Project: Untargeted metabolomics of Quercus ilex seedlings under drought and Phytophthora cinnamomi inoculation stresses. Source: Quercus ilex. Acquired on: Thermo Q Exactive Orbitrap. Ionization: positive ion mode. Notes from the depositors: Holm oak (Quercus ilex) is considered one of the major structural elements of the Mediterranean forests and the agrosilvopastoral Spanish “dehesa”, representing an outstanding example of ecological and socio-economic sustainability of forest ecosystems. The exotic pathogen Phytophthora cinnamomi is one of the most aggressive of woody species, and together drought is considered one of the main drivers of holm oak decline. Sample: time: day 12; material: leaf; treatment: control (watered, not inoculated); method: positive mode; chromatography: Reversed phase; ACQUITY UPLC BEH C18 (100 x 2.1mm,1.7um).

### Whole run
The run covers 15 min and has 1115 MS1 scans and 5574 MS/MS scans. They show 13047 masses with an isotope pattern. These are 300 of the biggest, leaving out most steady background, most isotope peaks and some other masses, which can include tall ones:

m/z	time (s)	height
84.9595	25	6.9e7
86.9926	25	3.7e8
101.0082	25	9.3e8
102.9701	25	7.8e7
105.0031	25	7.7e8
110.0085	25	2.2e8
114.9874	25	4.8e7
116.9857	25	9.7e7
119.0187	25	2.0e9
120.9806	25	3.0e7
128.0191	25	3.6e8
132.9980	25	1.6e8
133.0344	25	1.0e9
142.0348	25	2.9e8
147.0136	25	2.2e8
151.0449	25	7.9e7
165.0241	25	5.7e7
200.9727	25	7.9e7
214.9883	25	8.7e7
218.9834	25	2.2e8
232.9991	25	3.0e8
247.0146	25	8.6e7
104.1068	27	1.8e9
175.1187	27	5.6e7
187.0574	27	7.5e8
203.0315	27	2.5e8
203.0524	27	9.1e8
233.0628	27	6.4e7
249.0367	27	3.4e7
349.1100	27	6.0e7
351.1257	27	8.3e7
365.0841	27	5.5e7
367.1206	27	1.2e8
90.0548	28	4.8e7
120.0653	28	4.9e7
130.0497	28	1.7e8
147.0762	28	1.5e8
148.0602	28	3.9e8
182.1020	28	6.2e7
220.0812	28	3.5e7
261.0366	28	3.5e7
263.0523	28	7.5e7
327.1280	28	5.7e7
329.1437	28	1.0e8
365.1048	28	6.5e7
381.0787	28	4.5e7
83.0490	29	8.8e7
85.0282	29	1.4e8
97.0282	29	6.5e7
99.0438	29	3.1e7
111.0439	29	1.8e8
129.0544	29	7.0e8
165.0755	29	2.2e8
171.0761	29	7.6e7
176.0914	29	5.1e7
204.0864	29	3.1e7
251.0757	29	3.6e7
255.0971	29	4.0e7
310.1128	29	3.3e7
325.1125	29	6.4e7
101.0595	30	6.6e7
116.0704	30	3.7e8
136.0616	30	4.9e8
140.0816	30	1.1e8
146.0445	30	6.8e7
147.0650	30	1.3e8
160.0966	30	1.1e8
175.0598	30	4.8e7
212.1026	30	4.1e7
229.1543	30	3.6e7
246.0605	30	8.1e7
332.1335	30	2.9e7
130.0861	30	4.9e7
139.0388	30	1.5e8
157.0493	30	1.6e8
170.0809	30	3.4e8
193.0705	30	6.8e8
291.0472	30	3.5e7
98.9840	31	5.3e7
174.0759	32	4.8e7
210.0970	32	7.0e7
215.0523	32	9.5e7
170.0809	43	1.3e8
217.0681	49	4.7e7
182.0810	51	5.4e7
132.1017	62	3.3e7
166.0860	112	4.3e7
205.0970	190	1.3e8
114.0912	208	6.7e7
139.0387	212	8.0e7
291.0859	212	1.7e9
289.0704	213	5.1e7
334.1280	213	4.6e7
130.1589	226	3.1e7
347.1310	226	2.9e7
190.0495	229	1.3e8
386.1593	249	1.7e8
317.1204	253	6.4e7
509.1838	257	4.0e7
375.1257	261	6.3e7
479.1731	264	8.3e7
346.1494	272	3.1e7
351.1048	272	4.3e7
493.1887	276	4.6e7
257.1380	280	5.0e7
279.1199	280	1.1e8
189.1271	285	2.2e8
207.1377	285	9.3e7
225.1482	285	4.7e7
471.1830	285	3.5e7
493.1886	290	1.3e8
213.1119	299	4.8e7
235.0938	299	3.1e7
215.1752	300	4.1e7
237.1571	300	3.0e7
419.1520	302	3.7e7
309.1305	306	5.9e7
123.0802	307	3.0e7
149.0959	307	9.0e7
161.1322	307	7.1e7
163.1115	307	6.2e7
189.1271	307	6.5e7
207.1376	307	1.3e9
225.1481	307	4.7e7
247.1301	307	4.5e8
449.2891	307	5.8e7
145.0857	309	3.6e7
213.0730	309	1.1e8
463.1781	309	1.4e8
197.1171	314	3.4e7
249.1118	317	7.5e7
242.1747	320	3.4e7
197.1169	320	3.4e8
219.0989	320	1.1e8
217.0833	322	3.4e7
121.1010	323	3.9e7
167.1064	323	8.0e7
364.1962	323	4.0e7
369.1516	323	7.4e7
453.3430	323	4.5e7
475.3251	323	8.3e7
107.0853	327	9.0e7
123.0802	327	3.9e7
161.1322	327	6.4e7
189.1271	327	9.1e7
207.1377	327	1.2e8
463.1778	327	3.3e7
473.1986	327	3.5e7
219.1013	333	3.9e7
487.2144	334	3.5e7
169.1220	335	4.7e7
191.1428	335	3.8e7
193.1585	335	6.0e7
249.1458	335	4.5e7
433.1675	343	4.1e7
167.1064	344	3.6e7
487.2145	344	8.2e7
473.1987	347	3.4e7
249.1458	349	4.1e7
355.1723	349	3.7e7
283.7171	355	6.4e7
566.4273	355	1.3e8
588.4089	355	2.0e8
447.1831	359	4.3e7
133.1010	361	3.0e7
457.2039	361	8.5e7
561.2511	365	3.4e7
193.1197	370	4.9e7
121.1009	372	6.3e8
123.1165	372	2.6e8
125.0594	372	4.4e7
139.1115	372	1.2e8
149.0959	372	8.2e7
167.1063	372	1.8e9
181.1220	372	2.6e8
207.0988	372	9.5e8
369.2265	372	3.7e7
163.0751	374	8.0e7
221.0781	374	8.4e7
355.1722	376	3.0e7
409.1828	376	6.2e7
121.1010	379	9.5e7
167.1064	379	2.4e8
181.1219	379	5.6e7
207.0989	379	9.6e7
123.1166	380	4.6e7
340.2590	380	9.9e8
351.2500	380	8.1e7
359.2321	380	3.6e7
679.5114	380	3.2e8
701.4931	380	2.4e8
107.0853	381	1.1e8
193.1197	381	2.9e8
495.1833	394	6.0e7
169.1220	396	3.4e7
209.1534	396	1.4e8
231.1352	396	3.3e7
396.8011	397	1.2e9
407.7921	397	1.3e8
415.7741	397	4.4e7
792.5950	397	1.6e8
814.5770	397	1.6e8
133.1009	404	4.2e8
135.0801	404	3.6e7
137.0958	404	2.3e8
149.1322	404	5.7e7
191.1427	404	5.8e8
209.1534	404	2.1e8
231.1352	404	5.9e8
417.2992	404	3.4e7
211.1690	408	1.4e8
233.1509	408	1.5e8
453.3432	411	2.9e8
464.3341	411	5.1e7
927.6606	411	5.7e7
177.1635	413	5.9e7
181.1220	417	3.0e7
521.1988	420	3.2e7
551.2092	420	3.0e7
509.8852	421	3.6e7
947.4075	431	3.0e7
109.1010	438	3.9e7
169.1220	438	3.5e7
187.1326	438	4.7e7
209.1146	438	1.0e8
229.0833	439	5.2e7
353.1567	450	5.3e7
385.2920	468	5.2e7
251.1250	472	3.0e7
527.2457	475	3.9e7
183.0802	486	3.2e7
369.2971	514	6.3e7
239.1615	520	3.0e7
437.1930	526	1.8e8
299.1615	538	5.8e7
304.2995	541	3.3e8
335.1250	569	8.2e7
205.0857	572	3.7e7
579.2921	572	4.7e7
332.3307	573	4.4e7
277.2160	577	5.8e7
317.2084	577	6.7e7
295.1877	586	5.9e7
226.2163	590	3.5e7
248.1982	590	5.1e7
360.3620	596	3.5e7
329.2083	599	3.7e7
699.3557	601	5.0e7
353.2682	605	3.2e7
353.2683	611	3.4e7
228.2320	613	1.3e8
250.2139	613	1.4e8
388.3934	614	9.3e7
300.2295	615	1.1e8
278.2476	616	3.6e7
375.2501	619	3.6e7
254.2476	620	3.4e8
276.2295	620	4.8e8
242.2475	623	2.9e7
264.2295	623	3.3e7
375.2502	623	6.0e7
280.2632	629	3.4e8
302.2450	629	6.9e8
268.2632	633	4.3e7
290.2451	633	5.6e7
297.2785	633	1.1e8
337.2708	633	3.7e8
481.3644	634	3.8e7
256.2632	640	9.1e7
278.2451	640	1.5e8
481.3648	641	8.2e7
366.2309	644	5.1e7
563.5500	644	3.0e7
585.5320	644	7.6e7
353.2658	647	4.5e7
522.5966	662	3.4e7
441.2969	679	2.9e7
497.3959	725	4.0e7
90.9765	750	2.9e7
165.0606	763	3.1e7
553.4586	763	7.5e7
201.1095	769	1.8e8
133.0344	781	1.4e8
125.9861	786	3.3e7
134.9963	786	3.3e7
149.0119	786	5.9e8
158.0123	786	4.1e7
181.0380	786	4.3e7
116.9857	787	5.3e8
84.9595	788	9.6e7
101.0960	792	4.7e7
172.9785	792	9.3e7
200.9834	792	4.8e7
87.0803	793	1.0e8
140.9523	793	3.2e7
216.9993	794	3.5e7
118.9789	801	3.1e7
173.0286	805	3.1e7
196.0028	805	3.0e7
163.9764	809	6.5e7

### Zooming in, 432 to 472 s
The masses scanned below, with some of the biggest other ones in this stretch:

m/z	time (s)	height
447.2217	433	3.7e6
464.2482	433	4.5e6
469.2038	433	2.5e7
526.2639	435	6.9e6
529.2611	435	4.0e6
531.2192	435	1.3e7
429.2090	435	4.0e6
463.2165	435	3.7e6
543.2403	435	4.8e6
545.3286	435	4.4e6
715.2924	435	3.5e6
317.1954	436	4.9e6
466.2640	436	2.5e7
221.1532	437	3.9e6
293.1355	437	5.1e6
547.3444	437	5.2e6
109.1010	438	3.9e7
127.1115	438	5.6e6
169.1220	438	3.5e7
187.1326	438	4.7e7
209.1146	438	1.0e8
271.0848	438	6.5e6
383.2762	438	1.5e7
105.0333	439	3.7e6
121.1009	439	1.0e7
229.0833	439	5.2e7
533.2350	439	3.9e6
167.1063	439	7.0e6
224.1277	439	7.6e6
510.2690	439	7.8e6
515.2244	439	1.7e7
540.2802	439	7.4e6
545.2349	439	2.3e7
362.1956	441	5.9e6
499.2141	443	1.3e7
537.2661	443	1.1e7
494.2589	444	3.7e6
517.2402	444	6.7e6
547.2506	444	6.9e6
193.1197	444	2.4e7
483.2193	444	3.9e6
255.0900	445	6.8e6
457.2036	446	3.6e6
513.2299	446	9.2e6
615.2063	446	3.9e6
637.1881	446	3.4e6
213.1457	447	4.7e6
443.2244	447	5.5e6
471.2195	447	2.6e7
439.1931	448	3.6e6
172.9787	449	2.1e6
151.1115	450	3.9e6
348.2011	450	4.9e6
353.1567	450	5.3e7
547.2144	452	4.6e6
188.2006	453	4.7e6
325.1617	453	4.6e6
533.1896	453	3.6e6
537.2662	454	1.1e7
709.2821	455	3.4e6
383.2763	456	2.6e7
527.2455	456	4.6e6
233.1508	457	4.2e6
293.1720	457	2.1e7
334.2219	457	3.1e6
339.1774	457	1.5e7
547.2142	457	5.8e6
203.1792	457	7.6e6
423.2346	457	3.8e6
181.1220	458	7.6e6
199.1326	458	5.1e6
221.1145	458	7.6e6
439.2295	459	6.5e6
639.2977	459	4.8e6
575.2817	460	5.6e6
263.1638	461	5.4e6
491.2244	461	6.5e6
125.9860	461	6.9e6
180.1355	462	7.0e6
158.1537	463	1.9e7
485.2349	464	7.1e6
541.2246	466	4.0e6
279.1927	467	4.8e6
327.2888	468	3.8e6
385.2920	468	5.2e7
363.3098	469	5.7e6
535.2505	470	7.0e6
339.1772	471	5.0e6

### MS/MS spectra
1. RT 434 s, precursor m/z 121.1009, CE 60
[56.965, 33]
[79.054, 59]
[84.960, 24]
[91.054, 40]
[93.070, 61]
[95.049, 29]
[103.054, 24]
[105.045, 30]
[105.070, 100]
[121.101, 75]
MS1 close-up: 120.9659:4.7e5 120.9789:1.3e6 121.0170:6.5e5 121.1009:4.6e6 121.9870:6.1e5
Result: Losses from the precursor: C2H4 to 93.070, C3H6 to 79.054. The ion is C9H13+. A better scan would help confirm this. Estimated probability 0.97.
Candidates for C9H14O [M+H-H2O]+, with the chance of each: 13% 2,4,6-trimethylcyclohexa-2,4-dien-1-ol, CC1=CC(C)C(O)C(C)=C1 | 8% 4,6,6-trimethylcyclohexa-2,4-dien-1-ol, CC1=CC(C)(C)C(O)C=C1 | 4% 1,4,6-trimethylcyclohexa-2,4-dien-1-ol, CC1=CC(C)C(C)(O)C=C1 | 3% 1,2,3,4-tetramethylcyclopenta-2,4-dien-1-ol, CC1=CC(C)(O)C(C)=C1C | 72% not listed

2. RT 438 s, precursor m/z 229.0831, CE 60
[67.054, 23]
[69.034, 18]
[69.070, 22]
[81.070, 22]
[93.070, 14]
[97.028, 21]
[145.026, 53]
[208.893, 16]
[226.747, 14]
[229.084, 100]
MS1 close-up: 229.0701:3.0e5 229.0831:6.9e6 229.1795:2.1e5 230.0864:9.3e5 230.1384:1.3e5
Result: Ion C12H14NaO3+, likely [M+Na]+ of C12H14O3; structure open. This ion alone may not settle the call. Estimated probability 0.84.

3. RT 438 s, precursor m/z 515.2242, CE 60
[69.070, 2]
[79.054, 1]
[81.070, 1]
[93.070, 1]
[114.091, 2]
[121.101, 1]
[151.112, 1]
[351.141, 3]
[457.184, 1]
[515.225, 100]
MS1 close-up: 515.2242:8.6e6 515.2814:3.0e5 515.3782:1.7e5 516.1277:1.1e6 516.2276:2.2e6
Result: Ion C26H36NaO9+, likely [M+Na]+ of C26H36O9; structure open. This ion alone may not settle the call. Estimated probability 0.87.

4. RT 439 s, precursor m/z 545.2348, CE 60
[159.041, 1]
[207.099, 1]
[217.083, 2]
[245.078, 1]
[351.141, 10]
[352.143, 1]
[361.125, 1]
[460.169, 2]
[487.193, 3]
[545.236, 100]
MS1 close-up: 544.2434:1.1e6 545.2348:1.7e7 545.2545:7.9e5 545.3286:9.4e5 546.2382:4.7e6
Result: Ion formula probably C27H38NaO10+. Estimated probability 0.54.

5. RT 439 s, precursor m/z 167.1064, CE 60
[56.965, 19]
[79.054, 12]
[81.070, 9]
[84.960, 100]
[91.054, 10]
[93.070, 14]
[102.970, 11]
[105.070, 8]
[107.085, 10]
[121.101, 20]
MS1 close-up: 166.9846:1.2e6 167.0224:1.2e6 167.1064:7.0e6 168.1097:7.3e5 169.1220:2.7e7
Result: Losses from the precursor: CH2O2 to 121.101, C2H4O2 to 107.085. Ion formula probably C10H15O2+. A better scan would help confirm this. Much of the strong signal is not assigned to this ion.

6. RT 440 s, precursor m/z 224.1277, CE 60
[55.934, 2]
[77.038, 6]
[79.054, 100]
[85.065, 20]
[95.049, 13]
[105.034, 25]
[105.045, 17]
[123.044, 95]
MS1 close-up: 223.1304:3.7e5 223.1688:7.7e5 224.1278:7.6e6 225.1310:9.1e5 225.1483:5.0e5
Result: Appears at about the same time as scan 2, and the two masses fit one molecule, C12H14O3, as [M+Na]+ there and [M+NH4]+ here. So this ion is probably C12H18NO3+.

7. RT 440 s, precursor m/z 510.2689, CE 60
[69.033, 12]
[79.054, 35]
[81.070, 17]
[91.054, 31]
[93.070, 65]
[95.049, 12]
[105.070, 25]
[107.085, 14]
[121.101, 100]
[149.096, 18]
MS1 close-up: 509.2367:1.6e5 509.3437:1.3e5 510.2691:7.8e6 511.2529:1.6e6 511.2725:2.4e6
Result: Comes out with scan 3, and together they fit one molecule, C26H36O9, as [M+Na]+ there and [M+NH4]+ here. So this ion is probably C26H40NO9+.

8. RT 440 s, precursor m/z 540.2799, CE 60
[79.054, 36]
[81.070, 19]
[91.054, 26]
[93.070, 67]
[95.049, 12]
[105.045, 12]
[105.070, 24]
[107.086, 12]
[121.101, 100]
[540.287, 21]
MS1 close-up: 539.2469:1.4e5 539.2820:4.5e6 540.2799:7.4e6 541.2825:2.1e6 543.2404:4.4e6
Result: Tentative formulas, best first: C27H42NO10+, score 0.89. If right, neutral C27H38O10, [M+NH4]+. Assuming C27H42NO10+: fragments: 121.101 C9H13+, 93.070 C7H9+. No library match.

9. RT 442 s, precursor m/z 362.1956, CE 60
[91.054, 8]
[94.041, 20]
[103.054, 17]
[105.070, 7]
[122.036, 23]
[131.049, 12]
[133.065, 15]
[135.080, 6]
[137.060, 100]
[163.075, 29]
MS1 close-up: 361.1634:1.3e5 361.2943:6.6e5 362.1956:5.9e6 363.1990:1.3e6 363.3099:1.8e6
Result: The ion is C20H28NO5+. Estimated probability 0.99.

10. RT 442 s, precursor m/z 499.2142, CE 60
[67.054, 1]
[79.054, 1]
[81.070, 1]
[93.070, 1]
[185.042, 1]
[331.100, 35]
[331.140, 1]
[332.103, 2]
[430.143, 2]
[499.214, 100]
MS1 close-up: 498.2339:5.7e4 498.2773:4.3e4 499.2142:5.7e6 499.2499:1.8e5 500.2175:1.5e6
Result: Ion formula probably C22H36NaO11+. Estimated probability 0.81.

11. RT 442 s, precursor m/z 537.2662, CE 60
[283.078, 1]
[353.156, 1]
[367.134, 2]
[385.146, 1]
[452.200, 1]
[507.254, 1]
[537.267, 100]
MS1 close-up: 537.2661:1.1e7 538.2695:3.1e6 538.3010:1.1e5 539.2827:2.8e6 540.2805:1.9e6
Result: Ion formula probably C26H42NaO10+. A better scan would help confirm this. Estimated probability 0.73.

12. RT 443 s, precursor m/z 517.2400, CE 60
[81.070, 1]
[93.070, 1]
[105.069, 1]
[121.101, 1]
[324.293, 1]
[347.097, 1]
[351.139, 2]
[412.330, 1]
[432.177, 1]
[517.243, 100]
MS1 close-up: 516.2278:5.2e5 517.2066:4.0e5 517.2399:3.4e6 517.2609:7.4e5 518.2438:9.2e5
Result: Ion formula probably C26H38NaO9+.

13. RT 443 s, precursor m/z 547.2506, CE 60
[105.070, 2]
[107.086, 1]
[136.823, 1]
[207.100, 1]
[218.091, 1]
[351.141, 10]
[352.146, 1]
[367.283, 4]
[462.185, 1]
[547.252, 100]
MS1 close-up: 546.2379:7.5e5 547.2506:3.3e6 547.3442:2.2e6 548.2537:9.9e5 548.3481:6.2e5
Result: Assigned ions: 351.141 C16H24NaO7+, 107.086 C8H11+, 105.070 C8H9+. Ion formula probably C27H40NaO10+. Estimated probability 0.65.

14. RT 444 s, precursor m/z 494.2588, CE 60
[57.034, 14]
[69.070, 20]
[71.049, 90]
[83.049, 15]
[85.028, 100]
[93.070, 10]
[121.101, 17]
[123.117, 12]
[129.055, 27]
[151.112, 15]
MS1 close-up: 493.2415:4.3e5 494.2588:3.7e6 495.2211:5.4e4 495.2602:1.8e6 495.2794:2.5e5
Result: Ion C22H40NO11+, likely [M+NH4]+ of C22H36O11; structure open. Estimated probability 0.98.
Candidates for C22H36O11 [M+NH4]+, with the chance of each: 22% CC(C)=CCCC(C)=CC(=O)OC1OC(COC2OC(C)C(O)C(O)C2O)C(O)C(O)C1O | 78% not listed

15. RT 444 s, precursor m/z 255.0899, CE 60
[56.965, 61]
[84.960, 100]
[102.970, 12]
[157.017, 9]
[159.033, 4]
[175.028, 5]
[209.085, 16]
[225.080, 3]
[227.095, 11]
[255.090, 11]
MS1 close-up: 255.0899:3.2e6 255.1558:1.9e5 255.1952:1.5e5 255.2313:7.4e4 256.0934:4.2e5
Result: Losses from the precursor: CO to 227.095, CH2O2 to 209.085. No confident formula. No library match.

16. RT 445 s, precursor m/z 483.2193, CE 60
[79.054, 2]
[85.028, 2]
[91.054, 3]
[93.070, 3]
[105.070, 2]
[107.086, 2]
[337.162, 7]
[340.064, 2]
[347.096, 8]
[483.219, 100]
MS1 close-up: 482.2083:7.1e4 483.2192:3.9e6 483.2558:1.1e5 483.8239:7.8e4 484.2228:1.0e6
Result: Losses from the precursor: C6H10O4 to 337.162. Ion formula probably C22H36NaO10+. May be an in-source fragment. Estimated probability 0.69.

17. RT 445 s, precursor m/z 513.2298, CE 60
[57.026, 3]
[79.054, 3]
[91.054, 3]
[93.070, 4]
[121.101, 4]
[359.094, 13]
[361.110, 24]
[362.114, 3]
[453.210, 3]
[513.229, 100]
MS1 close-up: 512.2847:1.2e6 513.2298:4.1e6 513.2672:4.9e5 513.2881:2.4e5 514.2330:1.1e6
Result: Losses from the precursor: C2H4O2 to 453.210. Fragments: 453.210 C21H34NaO9+, 361.110 C13H22NaO10+, 359.094 C13H20NaO10+, 121.101 C9H13+, 93.070 C7H9+, 91.054 C7H7+. Ion formula probably C23H38NaO11+. Estimated probability 0.69.

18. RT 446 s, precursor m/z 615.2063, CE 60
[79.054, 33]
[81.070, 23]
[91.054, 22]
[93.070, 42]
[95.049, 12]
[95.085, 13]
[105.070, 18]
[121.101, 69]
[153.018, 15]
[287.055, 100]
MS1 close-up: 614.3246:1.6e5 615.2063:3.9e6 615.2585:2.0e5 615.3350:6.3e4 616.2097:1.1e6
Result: [M+H]+ of C31H34O13; a weak lead is CC(C)(O)C1CC=C(C(=O)OCC2OC(Oc3c(-c4ccc(O)cc4)oc4cc(O)cc(O)c4c3=O)C(O)C(O)C2O)CC1 or something close to it. Estimated probability 0.52.
Candidates for C31H34O13 [M+H]+, with the chance of each: 15% CC(C)(O)C1CC=C(C(=O)OCC2OC(Oc3c(-c4ccc(O)cc4)oc4cc(O)cc(O)c4c3=O)C(O)C(O)C2O)CC1 | 85% not listed

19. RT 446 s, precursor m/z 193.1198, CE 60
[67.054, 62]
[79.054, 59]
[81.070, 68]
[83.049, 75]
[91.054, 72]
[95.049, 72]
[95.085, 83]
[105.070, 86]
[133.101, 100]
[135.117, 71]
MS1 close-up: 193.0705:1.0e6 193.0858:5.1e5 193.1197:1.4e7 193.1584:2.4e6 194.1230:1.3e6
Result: The ion is C10H18NaO2+. A better scan would help confirm this. Estimated probability 0.94.
Candidates for C10H18O2 [M+Na]+, with the chance of each: 37% Sobrerol, CC1=CCC(C(C)(C)O)CC1O | 5% 2-exo-hydroxy-1,8-cineole, CC1(C)OC2(C)CCC1CC2O | 3% 1,7,7-trimethylbicyclo[2.2.1]heptane-2,3-diol, CC1(C)C2CCC1(C)C(O)C2O | 3% 2-[(1S)-4-(hydroxymethyl)cyclohex-3-en-1-yl]propan-2-ol, CC(C)(O)C1CC=C(CO)CC1 | 3% CC1(C)C2CC(O)C(C)(O)C1C2 | 49% not listed

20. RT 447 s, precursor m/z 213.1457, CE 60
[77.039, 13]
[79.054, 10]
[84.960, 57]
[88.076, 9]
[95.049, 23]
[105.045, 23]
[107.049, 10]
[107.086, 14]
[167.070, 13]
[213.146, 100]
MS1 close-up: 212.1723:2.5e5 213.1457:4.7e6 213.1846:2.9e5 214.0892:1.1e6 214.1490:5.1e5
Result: Ion formula probably C10H22NaO3+.

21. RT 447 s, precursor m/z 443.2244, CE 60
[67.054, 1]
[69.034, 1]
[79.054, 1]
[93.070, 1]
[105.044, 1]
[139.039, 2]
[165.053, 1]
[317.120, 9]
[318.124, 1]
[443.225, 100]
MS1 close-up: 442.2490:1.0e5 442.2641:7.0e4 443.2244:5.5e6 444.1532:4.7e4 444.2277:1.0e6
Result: Small ions: 139.039 C7H7O3+, 93.070 C7H9+, 79.054 C6H7+, 69.034 C4H5O+, 67.054 C5H7+. Tentative formulas, best first: C20H36NaO9+, score 0.59; C26H35O4S+, score 0.15. If right, neutral C20H36O9, [M+Na]+. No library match.

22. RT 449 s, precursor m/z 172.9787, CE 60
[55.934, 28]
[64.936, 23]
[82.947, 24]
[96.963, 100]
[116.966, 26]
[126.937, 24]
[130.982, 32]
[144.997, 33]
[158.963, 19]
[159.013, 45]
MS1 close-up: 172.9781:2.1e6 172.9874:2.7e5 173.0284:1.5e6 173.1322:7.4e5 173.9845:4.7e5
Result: Reads as inorganic or metal-containing ion. Estimated probability 0.80. The spectrum may be mixed.

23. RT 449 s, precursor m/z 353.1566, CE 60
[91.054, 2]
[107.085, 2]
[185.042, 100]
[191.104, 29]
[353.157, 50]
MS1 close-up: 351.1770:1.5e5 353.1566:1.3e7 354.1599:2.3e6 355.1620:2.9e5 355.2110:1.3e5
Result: Ion C16H26NaO7+, likely [M+Na]+ of C16H26O7; structure open. Estimated probability 0.99.

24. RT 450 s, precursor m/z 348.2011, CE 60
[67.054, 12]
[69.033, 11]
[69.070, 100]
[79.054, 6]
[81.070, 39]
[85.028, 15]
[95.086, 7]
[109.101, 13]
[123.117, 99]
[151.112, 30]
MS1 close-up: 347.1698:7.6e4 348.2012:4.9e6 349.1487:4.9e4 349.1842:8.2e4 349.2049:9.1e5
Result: Appears at about the same time as scan 23, and the two masses fit one molecule, C16H26O7, as [M+Na]+ there and [M+NH4]+ here. That would make the ion C16H30NO7+.

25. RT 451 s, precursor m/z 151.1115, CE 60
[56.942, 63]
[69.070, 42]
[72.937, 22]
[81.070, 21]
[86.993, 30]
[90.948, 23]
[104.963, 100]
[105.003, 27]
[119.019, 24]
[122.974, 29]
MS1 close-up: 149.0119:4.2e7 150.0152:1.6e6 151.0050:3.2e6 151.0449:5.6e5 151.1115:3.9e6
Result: Ion formula probably C10H15O+. This spectrum alone may not be enough to confirm it. Much of the strong signal is not assigned to this ion. The spectrum may be mixed.

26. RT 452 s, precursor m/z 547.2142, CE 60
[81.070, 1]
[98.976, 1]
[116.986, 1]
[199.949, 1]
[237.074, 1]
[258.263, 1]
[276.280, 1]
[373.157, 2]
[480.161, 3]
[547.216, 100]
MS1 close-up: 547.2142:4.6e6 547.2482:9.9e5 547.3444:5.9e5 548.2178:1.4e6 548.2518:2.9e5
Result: Ion formula probably C26H36NaO11+.

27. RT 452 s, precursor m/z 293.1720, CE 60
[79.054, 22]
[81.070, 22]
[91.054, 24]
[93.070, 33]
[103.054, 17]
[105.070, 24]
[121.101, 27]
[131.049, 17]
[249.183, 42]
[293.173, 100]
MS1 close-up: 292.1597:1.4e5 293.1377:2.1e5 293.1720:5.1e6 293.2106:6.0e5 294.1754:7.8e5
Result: Losses from the precursor: CO2 to 249.183. Ion C15H26NaO4+, likely [M+Na]+ of C15H26O4; structure open. This ion alone may not settle the call. Estimated probability 0.86.

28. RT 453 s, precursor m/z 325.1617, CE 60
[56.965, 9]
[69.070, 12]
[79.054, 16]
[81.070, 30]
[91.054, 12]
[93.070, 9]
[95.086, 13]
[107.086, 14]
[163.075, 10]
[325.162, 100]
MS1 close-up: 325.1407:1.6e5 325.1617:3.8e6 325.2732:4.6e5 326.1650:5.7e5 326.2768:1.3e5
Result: Ion formula probably C15H26NaO6+. This spectrum alone may not be enough to confirm it. Estimated probability 0.55.

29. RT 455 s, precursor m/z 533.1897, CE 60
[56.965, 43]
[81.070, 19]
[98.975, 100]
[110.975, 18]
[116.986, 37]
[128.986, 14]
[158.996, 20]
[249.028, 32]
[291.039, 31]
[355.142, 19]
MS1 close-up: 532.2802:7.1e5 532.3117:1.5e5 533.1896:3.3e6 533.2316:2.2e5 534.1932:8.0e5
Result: Small ions: 81.070 C6H9+. No confident formula. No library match.

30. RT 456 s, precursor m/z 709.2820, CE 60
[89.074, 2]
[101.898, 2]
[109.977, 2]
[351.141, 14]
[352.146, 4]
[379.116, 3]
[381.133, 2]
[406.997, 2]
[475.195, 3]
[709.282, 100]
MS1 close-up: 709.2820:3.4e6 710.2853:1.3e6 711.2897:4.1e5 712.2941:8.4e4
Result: No confident formula. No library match.

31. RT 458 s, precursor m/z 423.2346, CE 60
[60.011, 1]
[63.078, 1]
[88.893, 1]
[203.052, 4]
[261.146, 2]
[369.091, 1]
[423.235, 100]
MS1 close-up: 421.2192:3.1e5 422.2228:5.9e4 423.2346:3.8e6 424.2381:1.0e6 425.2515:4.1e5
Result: Ion C21H36NaO7+, likely [M+Na]+ of C21H36O7; structure open. A better scan would help confirm this. Estimated probability 0.87.

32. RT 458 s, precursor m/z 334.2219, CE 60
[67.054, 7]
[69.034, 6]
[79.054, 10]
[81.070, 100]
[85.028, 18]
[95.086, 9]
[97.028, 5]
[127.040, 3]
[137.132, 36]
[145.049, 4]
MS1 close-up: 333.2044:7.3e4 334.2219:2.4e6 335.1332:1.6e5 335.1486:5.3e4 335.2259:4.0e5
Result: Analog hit: Linalyl beta-vicianoside | C=CC(C)(CCC=C(C)C)OC1OC(COC2OCC(O)C(O)C2O)C(O)C(O)C1O | [M+NH4]+ | delta -132.0423 | -C5H8O4. (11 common, 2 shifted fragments) Ion C16H32NO6+, neutral C16H28O6. The formula is firmer than the structure.

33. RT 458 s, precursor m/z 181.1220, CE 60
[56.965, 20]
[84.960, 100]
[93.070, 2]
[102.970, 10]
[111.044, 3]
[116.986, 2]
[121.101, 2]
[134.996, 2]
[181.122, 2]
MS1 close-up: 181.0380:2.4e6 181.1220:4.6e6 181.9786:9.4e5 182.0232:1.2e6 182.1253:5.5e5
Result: The ion is C11H17O2+. A better scan would help confirm this. Much of the strong signal is not assigned to this ion.

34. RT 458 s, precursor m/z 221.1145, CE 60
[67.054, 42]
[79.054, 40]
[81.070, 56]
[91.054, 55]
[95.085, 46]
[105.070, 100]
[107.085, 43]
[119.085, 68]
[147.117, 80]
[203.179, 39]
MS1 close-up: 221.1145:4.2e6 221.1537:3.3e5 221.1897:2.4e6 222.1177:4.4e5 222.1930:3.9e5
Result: Assigned product ions: 147.117 C11H15+, 105.070 C8H9+. Ion C11H18NaO3+, likely [M+Na]+ of C11H18O3; structure open. Estimated probability 0.71.

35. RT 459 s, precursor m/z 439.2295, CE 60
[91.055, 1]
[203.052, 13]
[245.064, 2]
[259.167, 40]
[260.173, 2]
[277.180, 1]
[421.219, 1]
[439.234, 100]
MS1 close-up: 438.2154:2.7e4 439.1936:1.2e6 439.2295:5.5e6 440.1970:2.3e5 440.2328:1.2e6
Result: Losses from the precursor: C6H12O6 to 259.167. Tentative formulas, best first: C21H36NaO8+, score 0.65. If right, neutral C21H36O8, [M+Na]+. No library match.

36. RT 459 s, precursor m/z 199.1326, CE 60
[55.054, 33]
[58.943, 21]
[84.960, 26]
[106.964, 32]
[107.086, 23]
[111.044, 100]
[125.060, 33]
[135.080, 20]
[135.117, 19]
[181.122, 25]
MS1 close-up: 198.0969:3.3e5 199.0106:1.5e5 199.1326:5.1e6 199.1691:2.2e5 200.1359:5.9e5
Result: Appears at about the same time as scan 34, and the two masses fit one molecule, C11H18O3, as [M+Na]+ there and [M+H]+ here. That would make the ion C11H19O3+.

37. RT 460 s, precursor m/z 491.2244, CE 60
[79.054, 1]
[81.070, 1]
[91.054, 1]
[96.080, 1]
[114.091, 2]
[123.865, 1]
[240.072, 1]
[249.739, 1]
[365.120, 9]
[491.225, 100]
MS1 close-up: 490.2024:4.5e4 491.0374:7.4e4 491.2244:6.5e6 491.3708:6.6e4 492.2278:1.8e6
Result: Small ions: 114.091 C6H12NO+, 96.080 C6H10N+, 91.054 C7H7+, 81.070 C6H9+, 79.054 C6H7+. No confident formula. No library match.

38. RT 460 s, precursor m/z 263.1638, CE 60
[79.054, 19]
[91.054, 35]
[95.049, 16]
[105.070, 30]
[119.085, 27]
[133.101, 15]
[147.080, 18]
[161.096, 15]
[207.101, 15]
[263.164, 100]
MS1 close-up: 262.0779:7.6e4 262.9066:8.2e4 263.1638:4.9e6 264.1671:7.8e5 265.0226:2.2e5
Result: The ion is C16H23O3+. Estimated probability 1.00.

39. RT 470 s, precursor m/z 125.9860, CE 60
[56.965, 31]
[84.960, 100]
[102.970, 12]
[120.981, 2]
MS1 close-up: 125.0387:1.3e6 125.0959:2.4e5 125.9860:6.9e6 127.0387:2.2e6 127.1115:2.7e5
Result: Likely calcium adduct ion: CaC3H4NO2+. Estimated probability 0.65.

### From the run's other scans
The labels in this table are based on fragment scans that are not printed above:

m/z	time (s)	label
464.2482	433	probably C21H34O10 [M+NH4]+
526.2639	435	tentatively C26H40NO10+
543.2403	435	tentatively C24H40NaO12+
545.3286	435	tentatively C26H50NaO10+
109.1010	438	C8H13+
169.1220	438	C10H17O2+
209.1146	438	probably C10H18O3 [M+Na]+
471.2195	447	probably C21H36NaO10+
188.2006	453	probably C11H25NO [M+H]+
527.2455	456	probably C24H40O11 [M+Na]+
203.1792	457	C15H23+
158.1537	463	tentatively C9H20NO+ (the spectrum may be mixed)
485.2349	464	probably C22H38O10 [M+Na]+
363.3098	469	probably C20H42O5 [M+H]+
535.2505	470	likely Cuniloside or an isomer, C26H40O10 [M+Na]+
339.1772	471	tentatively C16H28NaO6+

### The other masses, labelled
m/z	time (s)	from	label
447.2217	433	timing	probably [M+H]+ of the molecule that gives 464.2482 (C21H34O10)
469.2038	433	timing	probably [M+Na]+ of the molecule that gives 464.2482 (C21H34O10)
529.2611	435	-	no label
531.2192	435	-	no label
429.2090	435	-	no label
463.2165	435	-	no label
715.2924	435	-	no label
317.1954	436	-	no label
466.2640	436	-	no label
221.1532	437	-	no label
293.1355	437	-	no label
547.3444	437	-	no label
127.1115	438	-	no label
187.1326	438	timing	probably [M+H]+ of the molecule that gives 209.1146 (C10H18O3)
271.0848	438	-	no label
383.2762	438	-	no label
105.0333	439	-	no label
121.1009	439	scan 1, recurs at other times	probably C9H13+ (perhaps background, or a peak's tail)
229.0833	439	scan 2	probably C12H14O3 [M+Na]+
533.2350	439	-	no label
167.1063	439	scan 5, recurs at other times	tentatively C10H15O2+ (the spectrum may be mixed) (perhaps background, or a peak's tail)
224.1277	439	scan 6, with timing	probably [M+NH4]+ of the molecule that gives 229.0833 (C12H14O3)
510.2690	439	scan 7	probably C26H36O9 [M+NH4]+
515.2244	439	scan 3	probably C26H36O9 [M+Na]+
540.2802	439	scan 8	no label
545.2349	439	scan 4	tentatively C27H38NaO10+
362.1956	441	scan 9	C20H28NO5+
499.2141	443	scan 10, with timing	probably [M+Na]+ of the molecule that gives 494.2589 (C22H36O11)
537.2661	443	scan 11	tentatively C26H42NaO10+
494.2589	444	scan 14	probably C22H36O11 [M+NH4]+
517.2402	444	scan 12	tentatively C26H38NaO9+
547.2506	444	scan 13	tentatively C27H40NaO10+
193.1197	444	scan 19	probably C10H18NaO2+
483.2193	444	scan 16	tentatively C22H36NaO10+
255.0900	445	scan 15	no label
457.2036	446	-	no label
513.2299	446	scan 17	tentatively C23H38NaO11+
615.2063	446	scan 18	tentatively CC(C)(O)C1CC=C(C(=O)OCC2OC(Oc3c(-c4ccc(O)cc4)oc4cc(O)cc(O)c4c3=O)C(O)C(O)C2O)CC1 or an isomer, C31H34O13 [M+H]+
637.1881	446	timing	probably [M+Na]+ of the molecule that gives 615.2063 (C31H34O13)
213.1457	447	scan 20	tentatively C10H22NaO3+
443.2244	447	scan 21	no label
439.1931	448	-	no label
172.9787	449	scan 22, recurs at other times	probably an inorganic or metal-containing ion (perhaps background, or a peak's tail)
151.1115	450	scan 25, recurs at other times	tentatively C10H15O+ (the spectrum may be mixed) (perhaps background, or a peak's tail)
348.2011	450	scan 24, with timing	probably [M+NH4]+ of the molecule that gives 353.1567 (C16H26O7)
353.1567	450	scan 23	probably C16H26O7 [M+Na]+
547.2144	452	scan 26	tentatively C26H36NaO11+
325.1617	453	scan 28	tentatively C15H26NaO6+
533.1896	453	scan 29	no label
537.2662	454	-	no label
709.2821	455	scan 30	no label
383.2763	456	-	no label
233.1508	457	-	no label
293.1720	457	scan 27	probably C15H26O4 [M+Na]+
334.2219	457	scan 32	probably C16H28O6 [M+NH4]+
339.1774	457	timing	probably [M+Na]+ of the molecule that gives 334.2219 (C16H28O6)
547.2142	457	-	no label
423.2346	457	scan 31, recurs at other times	probably C21H36O7 [M+Na]+ (perhaps background, or a peak's tail)
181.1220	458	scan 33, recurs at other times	probably C11H17O2+ (the spectrum may be mixed) (perhaps background, or a peak's tail)
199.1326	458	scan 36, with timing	probably [M+H]+ of the molecule that gives 221.1145 (C11H18O3)
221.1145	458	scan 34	probably C11H18O3 [M+Na]+
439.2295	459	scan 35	no label
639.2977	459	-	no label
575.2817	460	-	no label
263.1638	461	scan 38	C16H23O3+
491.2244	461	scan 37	no label
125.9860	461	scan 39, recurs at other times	probably a calcium adduct ion (perhaps background, or a peak's tail)
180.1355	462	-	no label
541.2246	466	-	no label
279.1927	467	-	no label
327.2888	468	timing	probably [M+H-2H2O]+ of the molecule that gives 363.3098 (C20H42O5)
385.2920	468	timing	probably [M+Na]+ of the molecule that gives 363.3098 (C20H42O5)

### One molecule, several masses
- At 433 s, 3 masses probably come from one molecule, C21H34O10: 464.2482 [M+NH4]+, 447.2217 [M+H]+ and 469.2038 [M+Na]+.
- At 438 s, 2 masses probably come from one molecule, C10H18O3: 209.1146 [M+Na]+ and 187.1326 [M+H]+.
- At 439 s, 2 masses probably come from one molecule, C12H14O3: 229.0833 [M+Na]+ and 224.1277 [M+NH4]+.
- At 444 s, 2 masses probably come from one molecule, C22H36O11: 494.2589 [M+NH4]+ and 499.2141 [M+Na]+.
- At 446 s, 2 masses probably come from one molecule, tentatively CC(C)(O)C1CC=C(C(=O)OCC2OC(Oc3c(-c4ccc(O)cc4)oc4cc(O)cc(O)c4c3=O)C(O)C(O)C2O)CC1 or an isomer (C31H34O13): 615.2063 [M+H]+ and 637.1881 [M+Na]+.
- At 450 s, 2 masses probably come from one molecule, C16H26O7: 353.1567 [M+Na]+ and 348.2011 [M+NH4]+.
- At 457 s, 2 masses probably come from one molecule, C16H28O6: 334.2219 [M+NH4]+ and 339.1774 [M+Na]+.
- At 458 s, 2 masses probably come from one molecule, C11H18O3: 221.1145 [M+Na]+ and 199.1326 [M+H]+.
- At 469 s, 3 masses probably come from one molecule, C20H42O5: 363.3098 [M+H]+, 385.2920 [M+Na]+ and 327.2888 [M+H-2H2O]+.